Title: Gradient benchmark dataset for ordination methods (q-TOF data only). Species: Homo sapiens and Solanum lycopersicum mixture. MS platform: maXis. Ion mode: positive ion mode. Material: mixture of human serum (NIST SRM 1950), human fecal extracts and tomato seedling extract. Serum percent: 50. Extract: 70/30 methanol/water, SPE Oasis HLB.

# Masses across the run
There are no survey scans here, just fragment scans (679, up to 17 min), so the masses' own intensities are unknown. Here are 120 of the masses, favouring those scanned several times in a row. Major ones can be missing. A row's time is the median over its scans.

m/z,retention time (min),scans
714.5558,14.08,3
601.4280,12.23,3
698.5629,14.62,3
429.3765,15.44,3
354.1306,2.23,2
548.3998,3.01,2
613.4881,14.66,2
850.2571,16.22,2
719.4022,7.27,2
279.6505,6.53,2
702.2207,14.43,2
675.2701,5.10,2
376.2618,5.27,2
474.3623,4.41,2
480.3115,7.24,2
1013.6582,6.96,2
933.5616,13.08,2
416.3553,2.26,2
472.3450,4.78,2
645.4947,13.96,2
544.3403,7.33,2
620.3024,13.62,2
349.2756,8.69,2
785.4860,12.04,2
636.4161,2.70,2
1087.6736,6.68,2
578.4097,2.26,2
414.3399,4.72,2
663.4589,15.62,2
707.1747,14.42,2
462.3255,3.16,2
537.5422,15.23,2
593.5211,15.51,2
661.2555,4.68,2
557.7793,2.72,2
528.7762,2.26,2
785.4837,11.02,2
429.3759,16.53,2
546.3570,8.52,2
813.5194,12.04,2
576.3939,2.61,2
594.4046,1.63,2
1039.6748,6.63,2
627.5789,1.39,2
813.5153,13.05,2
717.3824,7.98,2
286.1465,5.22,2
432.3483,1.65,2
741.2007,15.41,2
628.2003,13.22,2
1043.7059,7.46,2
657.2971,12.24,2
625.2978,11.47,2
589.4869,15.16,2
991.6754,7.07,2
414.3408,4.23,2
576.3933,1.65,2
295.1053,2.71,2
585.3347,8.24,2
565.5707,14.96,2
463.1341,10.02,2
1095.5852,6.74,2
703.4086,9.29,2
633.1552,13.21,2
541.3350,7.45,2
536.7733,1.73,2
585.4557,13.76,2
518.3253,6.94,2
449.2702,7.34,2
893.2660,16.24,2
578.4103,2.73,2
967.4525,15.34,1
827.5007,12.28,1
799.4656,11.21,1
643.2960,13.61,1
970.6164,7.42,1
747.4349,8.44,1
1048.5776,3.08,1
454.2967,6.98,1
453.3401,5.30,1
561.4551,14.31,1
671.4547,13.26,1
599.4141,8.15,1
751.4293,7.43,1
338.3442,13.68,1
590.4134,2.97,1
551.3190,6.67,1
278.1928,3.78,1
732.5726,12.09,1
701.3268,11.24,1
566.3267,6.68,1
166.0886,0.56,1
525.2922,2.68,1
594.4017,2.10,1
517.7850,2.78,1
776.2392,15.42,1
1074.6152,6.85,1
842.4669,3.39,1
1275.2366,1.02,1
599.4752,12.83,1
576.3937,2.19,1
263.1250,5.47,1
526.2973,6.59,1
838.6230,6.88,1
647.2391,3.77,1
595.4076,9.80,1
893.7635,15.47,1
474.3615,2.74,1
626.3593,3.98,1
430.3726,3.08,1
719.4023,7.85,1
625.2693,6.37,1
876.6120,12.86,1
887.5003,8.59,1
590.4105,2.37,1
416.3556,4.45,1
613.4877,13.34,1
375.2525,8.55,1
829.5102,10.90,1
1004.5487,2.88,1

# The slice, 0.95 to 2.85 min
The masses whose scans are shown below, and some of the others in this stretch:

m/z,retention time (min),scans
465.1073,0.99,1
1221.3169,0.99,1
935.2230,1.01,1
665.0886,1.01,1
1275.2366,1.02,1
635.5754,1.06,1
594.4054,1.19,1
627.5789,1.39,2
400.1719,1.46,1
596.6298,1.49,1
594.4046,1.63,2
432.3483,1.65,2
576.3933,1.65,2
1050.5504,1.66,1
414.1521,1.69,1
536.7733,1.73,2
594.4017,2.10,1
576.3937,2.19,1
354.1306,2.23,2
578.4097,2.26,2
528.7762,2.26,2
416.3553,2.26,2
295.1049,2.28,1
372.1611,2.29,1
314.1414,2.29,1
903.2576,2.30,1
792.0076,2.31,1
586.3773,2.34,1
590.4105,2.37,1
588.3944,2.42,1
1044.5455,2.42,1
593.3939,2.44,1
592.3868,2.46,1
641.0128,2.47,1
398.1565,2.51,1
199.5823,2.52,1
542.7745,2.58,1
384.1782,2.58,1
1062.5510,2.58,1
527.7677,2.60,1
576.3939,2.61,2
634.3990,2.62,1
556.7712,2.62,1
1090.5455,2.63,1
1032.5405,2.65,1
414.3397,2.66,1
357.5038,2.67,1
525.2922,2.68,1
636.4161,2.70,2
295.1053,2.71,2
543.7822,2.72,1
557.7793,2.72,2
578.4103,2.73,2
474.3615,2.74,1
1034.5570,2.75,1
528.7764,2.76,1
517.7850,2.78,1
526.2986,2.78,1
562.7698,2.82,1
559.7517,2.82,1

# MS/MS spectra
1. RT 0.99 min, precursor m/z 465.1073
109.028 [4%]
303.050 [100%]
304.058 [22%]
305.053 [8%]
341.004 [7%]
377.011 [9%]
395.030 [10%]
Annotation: The ion is C21H21O12+. Estimated probability 0.97. Likely class: Flavonoids.
Assigned peaks:
109.028: C6H5O2+
303.050: C15H11O7+
304.058: C15H12O7+•

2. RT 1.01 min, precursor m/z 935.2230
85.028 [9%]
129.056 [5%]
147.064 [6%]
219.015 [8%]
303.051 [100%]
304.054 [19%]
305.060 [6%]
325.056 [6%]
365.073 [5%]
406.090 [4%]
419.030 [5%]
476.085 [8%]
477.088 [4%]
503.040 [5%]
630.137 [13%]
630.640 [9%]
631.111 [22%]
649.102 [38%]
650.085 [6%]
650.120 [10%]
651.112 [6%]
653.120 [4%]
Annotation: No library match. Formula: undetermined. Small ions: 129.056 C6H9O3+, 85.028 C4H5O2+.

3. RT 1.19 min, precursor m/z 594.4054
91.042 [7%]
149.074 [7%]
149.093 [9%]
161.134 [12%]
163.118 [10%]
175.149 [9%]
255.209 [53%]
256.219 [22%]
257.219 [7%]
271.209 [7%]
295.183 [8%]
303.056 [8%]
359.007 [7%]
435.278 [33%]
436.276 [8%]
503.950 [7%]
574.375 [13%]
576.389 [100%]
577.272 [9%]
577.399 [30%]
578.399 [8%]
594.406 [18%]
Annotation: The ion is C33H56NO8+. Estimated probability 0.92.
Assigned peaks:
175.149: C13H19+
256.219: C19H28+•
576.389: C33H54NO7+ (loss of H2O)
577.399: C33H55NO7+•
594.406: C33H56NO8+ precursor

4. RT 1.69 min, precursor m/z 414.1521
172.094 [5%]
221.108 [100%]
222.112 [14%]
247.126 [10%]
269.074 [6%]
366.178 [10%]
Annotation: C21H24N3O4S+; most likely C21H23N3O4S as [M+H]+. No structure assigned. Estimated probability 0.92. Likely class: Benzothiazepines.
Structure candidates for C21H23N3O4S [M+H]+, most likely first:
20% O=C(O)COCCN1CCN(C2=Nc3ccccc3S(=O)c3ccccc32)CC1 (in silico)
80% something else
Assigned peaks:
221.108: C15H13N2+
247.126: C14H19N2S+
269.074: C15H13N2OS+

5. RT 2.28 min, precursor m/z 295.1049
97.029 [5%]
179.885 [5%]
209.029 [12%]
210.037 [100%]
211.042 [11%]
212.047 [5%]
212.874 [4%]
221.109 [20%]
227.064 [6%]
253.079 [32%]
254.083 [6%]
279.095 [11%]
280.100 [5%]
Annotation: The ion is C11H19O9+. This scan alone may not settle the call. Estimated probability 0.97.
Assigned peaks:
97.029: C5H5O2+
209.029: C6H9O8+ (loss of C5H10O)

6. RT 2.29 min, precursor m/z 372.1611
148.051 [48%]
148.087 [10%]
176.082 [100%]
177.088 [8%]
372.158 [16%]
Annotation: [M+H]+ of C19H22ClN5O; best candidate, uncertain: Trazodone, O=c1n(CCCN2CCN(c3cccc(Cl)c3)CC2)nc2ccccn12. This scan alone may not settle the call. Estimated probability 0.52.
Structure candidates for C19H22ClN5O [M+H]+, most likely first:
52% Trazodone, O=c1n(CCCN2CCN(c3cccc(Cl)c3)CC2)nc2ccccn12
7% O=c1n(CCCN2CCN(c3ccc(Cl)cc3)CC2)nc2ccccn12
3% O=c1n(CCCN2CCN(c3ccccc3Cl)CC2)nc2ccccn12
38% something else
Assigned peaks:
148.051: C7H6N3O+
148.087: C8H10N3+
176.082: C9H10N3O+
372.158: C19H23ClN5O+ precursor

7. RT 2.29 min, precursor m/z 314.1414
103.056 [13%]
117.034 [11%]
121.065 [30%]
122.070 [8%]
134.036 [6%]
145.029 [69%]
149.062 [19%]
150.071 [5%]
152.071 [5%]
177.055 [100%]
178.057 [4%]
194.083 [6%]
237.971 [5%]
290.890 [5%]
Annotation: The ion is C18H20NO4+. Estimated probability 1.00. Likely class: Phenols.
Assigned peaks:
117.034: C8H5O+
121.065: C8H9O+
145.029: C9H5O2+
152.071: C8H10NO2+
177.055: C10H9O3+

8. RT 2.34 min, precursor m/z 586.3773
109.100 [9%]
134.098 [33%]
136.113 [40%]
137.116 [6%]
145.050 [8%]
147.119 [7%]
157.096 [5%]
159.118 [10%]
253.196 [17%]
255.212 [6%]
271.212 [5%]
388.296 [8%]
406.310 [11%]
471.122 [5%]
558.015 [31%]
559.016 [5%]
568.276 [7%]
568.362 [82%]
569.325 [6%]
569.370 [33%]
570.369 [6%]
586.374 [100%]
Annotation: C34H52NO7+; most likely C34H51NO7 as [M+H]+. No structure assigned. Estimated probability 0.73.
Assigned peaks:
136.113: C9H14N+
145.050: C6H9O4+
159.118: C12H15+
253.196: C19H25+
255.212: C19H27+
406.310: C28H40NO+
568.362: C34H50NO6+ (loss of H2O)
569.370: C34H51NO6+•
586.374: C34H52NO7+ precursor

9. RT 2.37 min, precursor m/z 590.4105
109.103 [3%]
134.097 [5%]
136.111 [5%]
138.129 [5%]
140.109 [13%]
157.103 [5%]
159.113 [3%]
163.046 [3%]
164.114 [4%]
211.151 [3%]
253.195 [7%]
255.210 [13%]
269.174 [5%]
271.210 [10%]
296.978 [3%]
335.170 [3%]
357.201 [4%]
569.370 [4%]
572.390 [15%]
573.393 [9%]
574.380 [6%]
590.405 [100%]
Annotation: Best ion formula, uncertain: C34H56NO7+. This scan alone may not settle the call.

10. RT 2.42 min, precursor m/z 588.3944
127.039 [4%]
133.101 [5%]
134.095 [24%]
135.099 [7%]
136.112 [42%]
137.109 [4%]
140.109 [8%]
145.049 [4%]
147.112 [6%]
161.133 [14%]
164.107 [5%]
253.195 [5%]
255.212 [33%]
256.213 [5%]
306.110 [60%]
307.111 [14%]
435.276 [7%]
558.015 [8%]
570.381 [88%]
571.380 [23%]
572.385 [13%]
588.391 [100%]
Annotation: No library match. Formula: undetermined. Neutral losses: H2O to 570.381. Small ions: 164.107 C10H14NO+, 161.133 C12H17+, 136.112 C9H14N+, 133.101 C10H13+.

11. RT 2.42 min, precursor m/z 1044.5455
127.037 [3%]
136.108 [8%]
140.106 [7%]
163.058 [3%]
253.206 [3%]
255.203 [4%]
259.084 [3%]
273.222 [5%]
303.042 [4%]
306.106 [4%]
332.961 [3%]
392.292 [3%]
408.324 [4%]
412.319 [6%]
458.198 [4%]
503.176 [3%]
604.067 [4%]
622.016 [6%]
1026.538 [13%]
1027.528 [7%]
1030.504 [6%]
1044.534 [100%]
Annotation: Best ion formula, uncertain: C51H82NO21+. Another ion of the same compound would help confirm this.

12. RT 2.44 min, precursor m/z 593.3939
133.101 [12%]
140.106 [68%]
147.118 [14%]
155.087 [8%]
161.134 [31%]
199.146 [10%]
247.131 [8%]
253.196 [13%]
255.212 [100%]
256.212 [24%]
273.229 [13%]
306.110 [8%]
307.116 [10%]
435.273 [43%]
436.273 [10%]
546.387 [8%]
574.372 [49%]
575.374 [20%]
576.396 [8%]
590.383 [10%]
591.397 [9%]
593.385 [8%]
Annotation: Best ion formula, uncertain: C33H54NO8+. The selected precursor is its M+1 isotope peak.

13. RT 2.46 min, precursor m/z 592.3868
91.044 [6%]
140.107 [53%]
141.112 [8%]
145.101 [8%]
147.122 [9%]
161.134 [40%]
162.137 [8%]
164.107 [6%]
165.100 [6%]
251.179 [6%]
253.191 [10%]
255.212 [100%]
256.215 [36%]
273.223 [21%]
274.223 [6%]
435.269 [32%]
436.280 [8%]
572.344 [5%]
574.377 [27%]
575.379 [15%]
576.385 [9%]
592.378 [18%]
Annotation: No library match. Formula: undetermined. Small ions: 145.101 C11H13+, 140.107 C8H14NO+.

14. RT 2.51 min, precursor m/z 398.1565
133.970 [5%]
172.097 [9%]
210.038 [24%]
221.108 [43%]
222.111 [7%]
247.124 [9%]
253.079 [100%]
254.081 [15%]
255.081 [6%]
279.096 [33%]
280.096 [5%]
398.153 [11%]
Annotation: Likely O=C(O)COCCN1CCN(C2=Nc3ccccc3Sc3ccccc32)CC1 (C21H23N3O3S, [M+H]+). Estimated probability 0.72. Likely class: Benzothiazepines.
Structure candidates for C21H23N3O3S [M+H]+, most likely first:
72% O=C(O)COCCN1CCN(C2=Nc3ccccc3Sc3ccccc32)CC1
28% something else
Assigned peaks:
172.097: C8H14NO3+
210.038: C13H8NS+ from *C1=Nc2ccccc2Sc2ccccc21
221.108: C15H13N2+
247.124: C17H15N2+
253.079: C15H13N2S+
279.096: C17H15N2S+
398.153: C21H24N3O3S+ precursor

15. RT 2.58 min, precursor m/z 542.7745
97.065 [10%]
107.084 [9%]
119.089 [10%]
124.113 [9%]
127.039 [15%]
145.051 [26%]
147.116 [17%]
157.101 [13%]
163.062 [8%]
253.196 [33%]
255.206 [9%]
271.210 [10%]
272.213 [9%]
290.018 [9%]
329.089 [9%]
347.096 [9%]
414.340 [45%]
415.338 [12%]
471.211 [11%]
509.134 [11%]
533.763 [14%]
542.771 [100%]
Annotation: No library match. Formula: undetermined. Small ions: 157.101 C12H13+, 145.051 C7H5N4+, 124.113 C8H14N+, 97.065 C6H9O+.

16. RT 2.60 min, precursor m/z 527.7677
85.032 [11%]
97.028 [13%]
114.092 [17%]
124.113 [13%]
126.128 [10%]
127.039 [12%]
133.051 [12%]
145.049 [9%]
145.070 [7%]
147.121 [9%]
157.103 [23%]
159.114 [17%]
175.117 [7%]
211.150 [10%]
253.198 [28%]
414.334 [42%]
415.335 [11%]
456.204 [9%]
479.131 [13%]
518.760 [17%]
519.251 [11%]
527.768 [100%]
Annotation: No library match. Formula: undetermined. Small ions: 133.051 C6H5N4+, 127.039 C6H7O3+, 126.128 C8H16N+, 124.113 C8H14N+, 114.092 C6H12NO+.

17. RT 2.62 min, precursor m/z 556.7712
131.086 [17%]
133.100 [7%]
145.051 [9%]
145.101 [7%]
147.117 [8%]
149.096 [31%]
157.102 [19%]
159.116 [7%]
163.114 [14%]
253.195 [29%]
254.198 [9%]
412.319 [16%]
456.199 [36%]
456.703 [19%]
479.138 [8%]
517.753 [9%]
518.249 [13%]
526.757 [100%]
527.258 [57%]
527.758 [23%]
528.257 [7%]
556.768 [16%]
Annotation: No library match. Formula: undetermined. Neutral losses: CH2O to 526.757. Small ions: 157.102 C12H13+, 147.117 C11H15+, 145.101 C11H13+, 131.086 C10H11+.

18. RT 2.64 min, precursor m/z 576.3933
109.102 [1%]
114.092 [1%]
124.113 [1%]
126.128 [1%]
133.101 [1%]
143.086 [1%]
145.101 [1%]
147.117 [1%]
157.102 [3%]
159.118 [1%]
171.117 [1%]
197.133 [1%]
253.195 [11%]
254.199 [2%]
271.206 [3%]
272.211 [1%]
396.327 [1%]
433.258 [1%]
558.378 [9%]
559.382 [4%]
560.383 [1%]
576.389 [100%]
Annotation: Tentatively 3beta-{O-glucopyranosyloxy}-22alphaN-spirosol-5-ene, CC1CCC2(NC1)OC1CC3C4CC=C5CC(OC6OC(CO)C(O)C(O)C6O)CCC5(C)C4CCC3(C)C1C2C or a related isomer (C33H53NO7, [M+H]+). Estimated probability 0.57. Likely class: Steroids and steroid derivatives.
Assigned peaks:
109.102: C8H13+
114.092: C6H12NO+
124.113: C8H14N+
126.128: C8H16N+
133.101: C10H13+
143.086: C11H11+
145.101: C11H13+
147.117: C11H15+
157.102: C12H13+
159.118: C12H15+
171.117: C13H15+
197.133: C15H17+
253.195: C19H25+
271.206: C19H27O+
396.327: C27H42NO+
433.258: C25H37O6+
558.378: C33H52NO6+ (loss of H2O)
576.389: C33H54NO7+ precursor

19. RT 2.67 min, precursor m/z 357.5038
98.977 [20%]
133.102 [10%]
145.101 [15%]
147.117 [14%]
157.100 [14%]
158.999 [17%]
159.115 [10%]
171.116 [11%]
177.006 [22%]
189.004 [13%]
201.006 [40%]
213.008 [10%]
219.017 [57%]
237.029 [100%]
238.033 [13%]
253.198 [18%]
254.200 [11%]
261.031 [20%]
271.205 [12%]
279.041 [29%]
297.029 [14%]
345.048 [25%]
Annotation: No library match. Formula: undetermined. Small ions: 147.117 C11H15+, 145.101 C11H13+, 133.102 C10H13+.

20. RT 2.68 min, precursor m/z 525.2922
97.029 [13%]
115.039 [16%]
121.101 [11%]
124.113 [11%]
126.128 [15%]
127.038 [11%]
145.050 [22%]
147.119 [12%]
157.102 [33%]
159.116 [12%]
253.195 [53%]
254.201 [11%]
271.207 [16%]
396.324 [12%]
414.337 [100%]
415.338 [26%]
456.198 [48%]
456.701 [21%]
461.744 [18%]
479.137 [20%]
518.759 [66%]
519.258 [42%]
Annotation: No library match. Formula: undetermined. Small ions: 157.102 C12H13+, 126.128 C8H16N+, 124.113 C8H14N+, 121.101 C9H13+, 115.039 C5H7O3+, 97.029 C5H5O2+.

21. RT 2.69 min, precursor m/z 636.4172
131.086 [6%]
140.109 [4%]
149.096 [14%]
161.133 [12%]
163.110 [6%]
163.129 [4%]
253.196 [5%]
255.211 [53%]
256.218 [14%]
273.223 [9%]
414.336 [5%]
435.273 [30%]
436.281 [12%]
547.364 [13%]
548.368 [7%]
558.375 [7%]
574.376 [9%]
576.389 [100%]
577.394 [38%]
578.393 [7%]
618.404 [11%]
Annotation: C35H58NO9+; most likely C35H57NO9 as [M+H]+. No structure assigned. Estimated probability 0.93. Likely class: Steroids and steroid derivatives.
Structure candidates for C35H57NO9 [M+H]+, most likely first:
19% CC(=O)OC1CC(C)CNC12OC1CC3C4CCC5CC(OC6OC(CO)C(O)C(O)C6O)CCC5(C)C4CCC3(C)C1C2C (in silico)
81% something else
Assigned peaks:
131.086: C10H11+
149.096: C10H13O+
161.133: C12H17+
253.196: C19H25+
255.211: C19H27+
256.218: C19H28+•
273.223: C19H29O+
414.336: C27H44NO2+
435.273: C25H39O6+
436.281: C25H40O6+•
547.364: C32H51O7+ (loss of C3H7NO2)
574.376: C33H52NO7+ (loss of C2H6O2)
576.389: C33H54NO7+ (loss of C2H4O2)
618.404: C35H56NO8+ (loss of H2O)

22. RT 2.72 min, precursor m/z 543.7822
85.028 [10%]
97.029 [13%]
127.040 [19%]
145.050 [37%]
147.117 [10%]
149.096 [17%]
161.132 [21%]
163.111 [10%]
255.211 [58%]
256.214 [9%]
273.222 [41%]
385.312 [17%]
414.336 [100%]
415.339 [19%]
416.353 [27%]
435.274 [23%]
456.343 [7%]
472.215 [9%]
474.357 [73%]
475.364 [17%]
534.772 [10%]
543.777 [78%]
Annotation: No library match. Formula: undetermined. Small ions: 161.132 C12H17+, 147.117 C11H15+, 127.040 C6H7O3+, 97.029 C5H5O2+, 85.028 C4H5O2+.

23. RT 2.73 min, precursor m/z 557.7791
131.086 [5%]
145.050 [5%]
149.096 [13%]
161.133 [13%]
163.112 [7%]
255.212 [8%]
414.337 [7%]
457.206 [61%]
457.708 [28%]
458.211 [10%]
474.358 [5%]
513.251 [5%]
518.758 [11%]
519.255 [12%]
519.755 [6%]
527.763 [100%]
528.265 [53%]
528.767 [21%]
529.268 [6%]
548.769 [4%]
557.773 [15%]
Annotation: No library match. Formula: undetermined. Neutral losses: CH2O to 527.763. Small ions: 161.133 C12H17+, 149.096 C10H13O+, 131.086 C10H11+.

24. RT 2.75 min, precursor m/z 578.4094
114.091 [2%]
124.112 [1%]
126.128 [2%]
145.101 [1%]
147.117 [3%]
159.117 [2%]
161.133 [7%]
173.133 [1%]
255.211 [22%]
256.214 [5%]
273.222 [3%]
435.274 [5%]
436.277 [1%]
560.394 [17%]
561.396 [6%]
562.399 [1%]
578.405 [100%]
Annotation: Likely CC1CCC2(NC1)OC1CC3C4CCC5CC(OC6OC(CO)C(O)C(O)C6O)CCC5(C)C4CCC3(C)C1C2C or a close isomer (C33H55NO7, [M+H]+). Estimated probability 0.71. Likely class: Steroids and steroid derivatives.
Assigned peaks:
114.091: C6H12NO+
124.112: C8H14N+
126.128: C8H16N+
145.101: C11H13+
147.117: C11H15+
159.117: C12H15+
161.133: C12H17+
173.133: C13H17+
255.211: C19H27+
273.222: C19H29O+
435.274: C25H39O6+
560.394: C33H54NO6+ (loss of H2O)
578.405: C33H56NO7+ precursor

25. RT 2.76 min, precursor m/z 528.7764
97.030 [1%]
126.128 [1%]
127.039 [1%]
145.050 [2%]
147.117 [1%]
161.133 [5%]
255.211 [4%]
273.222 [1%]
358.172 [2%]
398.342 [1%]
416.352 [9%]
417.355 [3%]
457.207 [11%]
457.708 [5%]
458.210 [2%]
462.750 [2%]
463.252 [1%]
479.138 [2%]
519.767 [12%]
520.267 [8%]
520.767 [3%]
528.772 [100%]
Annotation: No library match. Formula: undetermined. Small ions: 161.133 C12H17+, 147.117 C11H15+, 127.039 C6H7O3+, 126.128 C8H16N+.

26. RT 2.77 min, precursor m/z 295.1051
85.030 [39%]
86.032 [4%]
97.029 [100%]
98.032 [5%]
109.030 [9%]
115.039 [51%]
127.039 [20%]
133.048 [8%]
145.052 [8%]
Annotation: The ion is C11H19O9+. This scan alone may not settle the call. Estimated probability 0.94.
Assigned peaks:
85.030: C4H5O2+
97.029: C5H5O2+
115.039: C5H7O3+
127.039: C6H7O3+

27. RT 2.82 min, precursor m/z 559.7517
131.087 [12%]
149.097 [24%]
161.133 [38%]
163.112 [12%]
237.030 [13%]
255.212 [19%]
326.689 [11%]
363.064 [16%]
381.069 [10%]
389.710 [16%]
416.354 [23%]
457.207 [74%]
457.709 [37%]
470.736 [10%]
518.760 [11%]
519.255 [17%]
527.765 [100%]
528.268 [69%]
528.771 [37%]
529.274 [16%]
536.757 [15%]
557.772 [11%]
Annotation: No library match. Formula: undetermined. Small ions: 163.112 C11H15O+, 161.133 C12H17+, 149.097 C10H13O+, 131.087 C10H11+.

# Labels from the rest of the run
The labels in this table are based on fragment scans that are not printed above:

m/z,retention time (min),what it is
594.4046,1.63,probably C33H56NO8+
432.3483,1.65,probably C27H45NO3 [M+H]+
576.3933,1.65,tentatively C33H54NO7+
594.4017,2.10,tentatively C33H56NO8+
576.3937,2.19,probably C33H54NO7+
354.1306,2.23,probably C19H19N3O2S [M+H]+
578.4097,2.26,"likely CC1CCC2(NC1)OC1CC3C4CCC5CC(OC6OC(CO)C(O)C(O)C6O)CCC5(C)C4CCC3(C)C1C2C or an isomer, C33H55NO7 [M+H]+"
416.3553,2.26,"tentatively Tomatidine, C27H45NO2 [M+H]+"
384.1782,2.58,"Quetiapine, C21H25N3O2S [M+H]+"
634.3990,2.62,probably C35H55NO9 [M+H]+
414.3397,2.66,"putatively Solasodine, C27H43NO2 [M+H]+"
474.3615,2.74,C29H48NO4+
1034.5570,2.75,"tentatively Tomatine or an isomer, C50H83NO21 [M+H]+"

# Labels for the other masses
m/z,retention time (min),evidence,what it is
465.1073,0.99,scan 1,C21H21O12+
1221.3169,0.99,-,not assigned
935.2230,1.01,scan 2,not assigned
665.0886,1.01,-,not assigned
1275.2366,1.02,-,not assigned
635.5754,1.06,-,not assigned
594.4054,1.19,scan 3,C33H56NO8+
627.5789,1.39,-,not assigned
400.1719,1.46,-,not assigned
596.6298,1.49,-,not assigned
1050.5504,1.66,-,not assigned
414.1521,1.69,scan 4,probably C21H23N3O4S [M+H]+
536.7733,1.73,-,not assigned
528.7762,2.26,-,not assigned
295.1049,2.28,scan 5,probably C11H19O9+
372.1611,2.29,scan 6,"tentatively Trazodone, C19H22ClN5O [M+H]+"
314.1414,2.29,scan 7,C18H20NO4+
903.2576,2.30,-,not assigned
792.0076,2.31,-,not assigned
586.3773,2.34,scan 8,probably C34H51NO7 [M+H]+
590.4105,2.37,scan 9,tentatively C34H56NO7+
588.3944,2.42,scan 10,not assigned
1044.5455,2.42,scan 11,tentatively C51H82NO21+
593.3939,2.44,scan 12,perhaps an isotope peak of C33H54NO8+
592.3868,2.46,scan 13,not assigned
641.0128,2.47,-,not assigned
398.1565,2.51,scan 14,"likely O=C(O)COCCN1CCN(C2=Nc3ccccc3Sc3ccccc32)CC1, C21H23N3O3S [M+H]+"
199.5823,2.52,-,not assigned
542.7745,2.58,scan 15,not assigned
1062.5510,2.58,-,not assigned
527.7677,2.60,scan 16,not assigned
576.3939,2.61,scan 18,"tentatively 3beta-{O-glucopyranosyloxy}-22alphaN-spirosol-5-ene or an isomer, C33H53NO7 [M+H]+"
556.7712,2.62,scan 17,not assigned
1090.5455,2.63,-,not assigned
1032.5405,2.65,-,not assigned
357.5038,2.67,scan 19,not assigned
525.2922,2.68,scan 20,not assigned
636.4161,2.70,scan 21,probably C35H57NO9 [M+H]+
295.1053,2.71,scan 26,probably C11H19O9+
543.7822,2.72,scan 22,not assigned
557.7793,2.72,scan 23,not assigned
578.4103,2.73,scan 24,"likely CC1CCC2(NC1)OC1CC3C4CCC5CC(OC6OC(CO)C(O)C(O)C6O)CCC5(C)C4CCC3(C)C1C2C or an isomer, C33H55NO7 [M+H]+"
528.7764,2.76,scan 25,not assigned
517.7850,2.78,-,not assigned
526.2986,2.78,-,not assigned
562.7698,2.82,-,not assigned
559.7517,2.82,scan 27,not assigned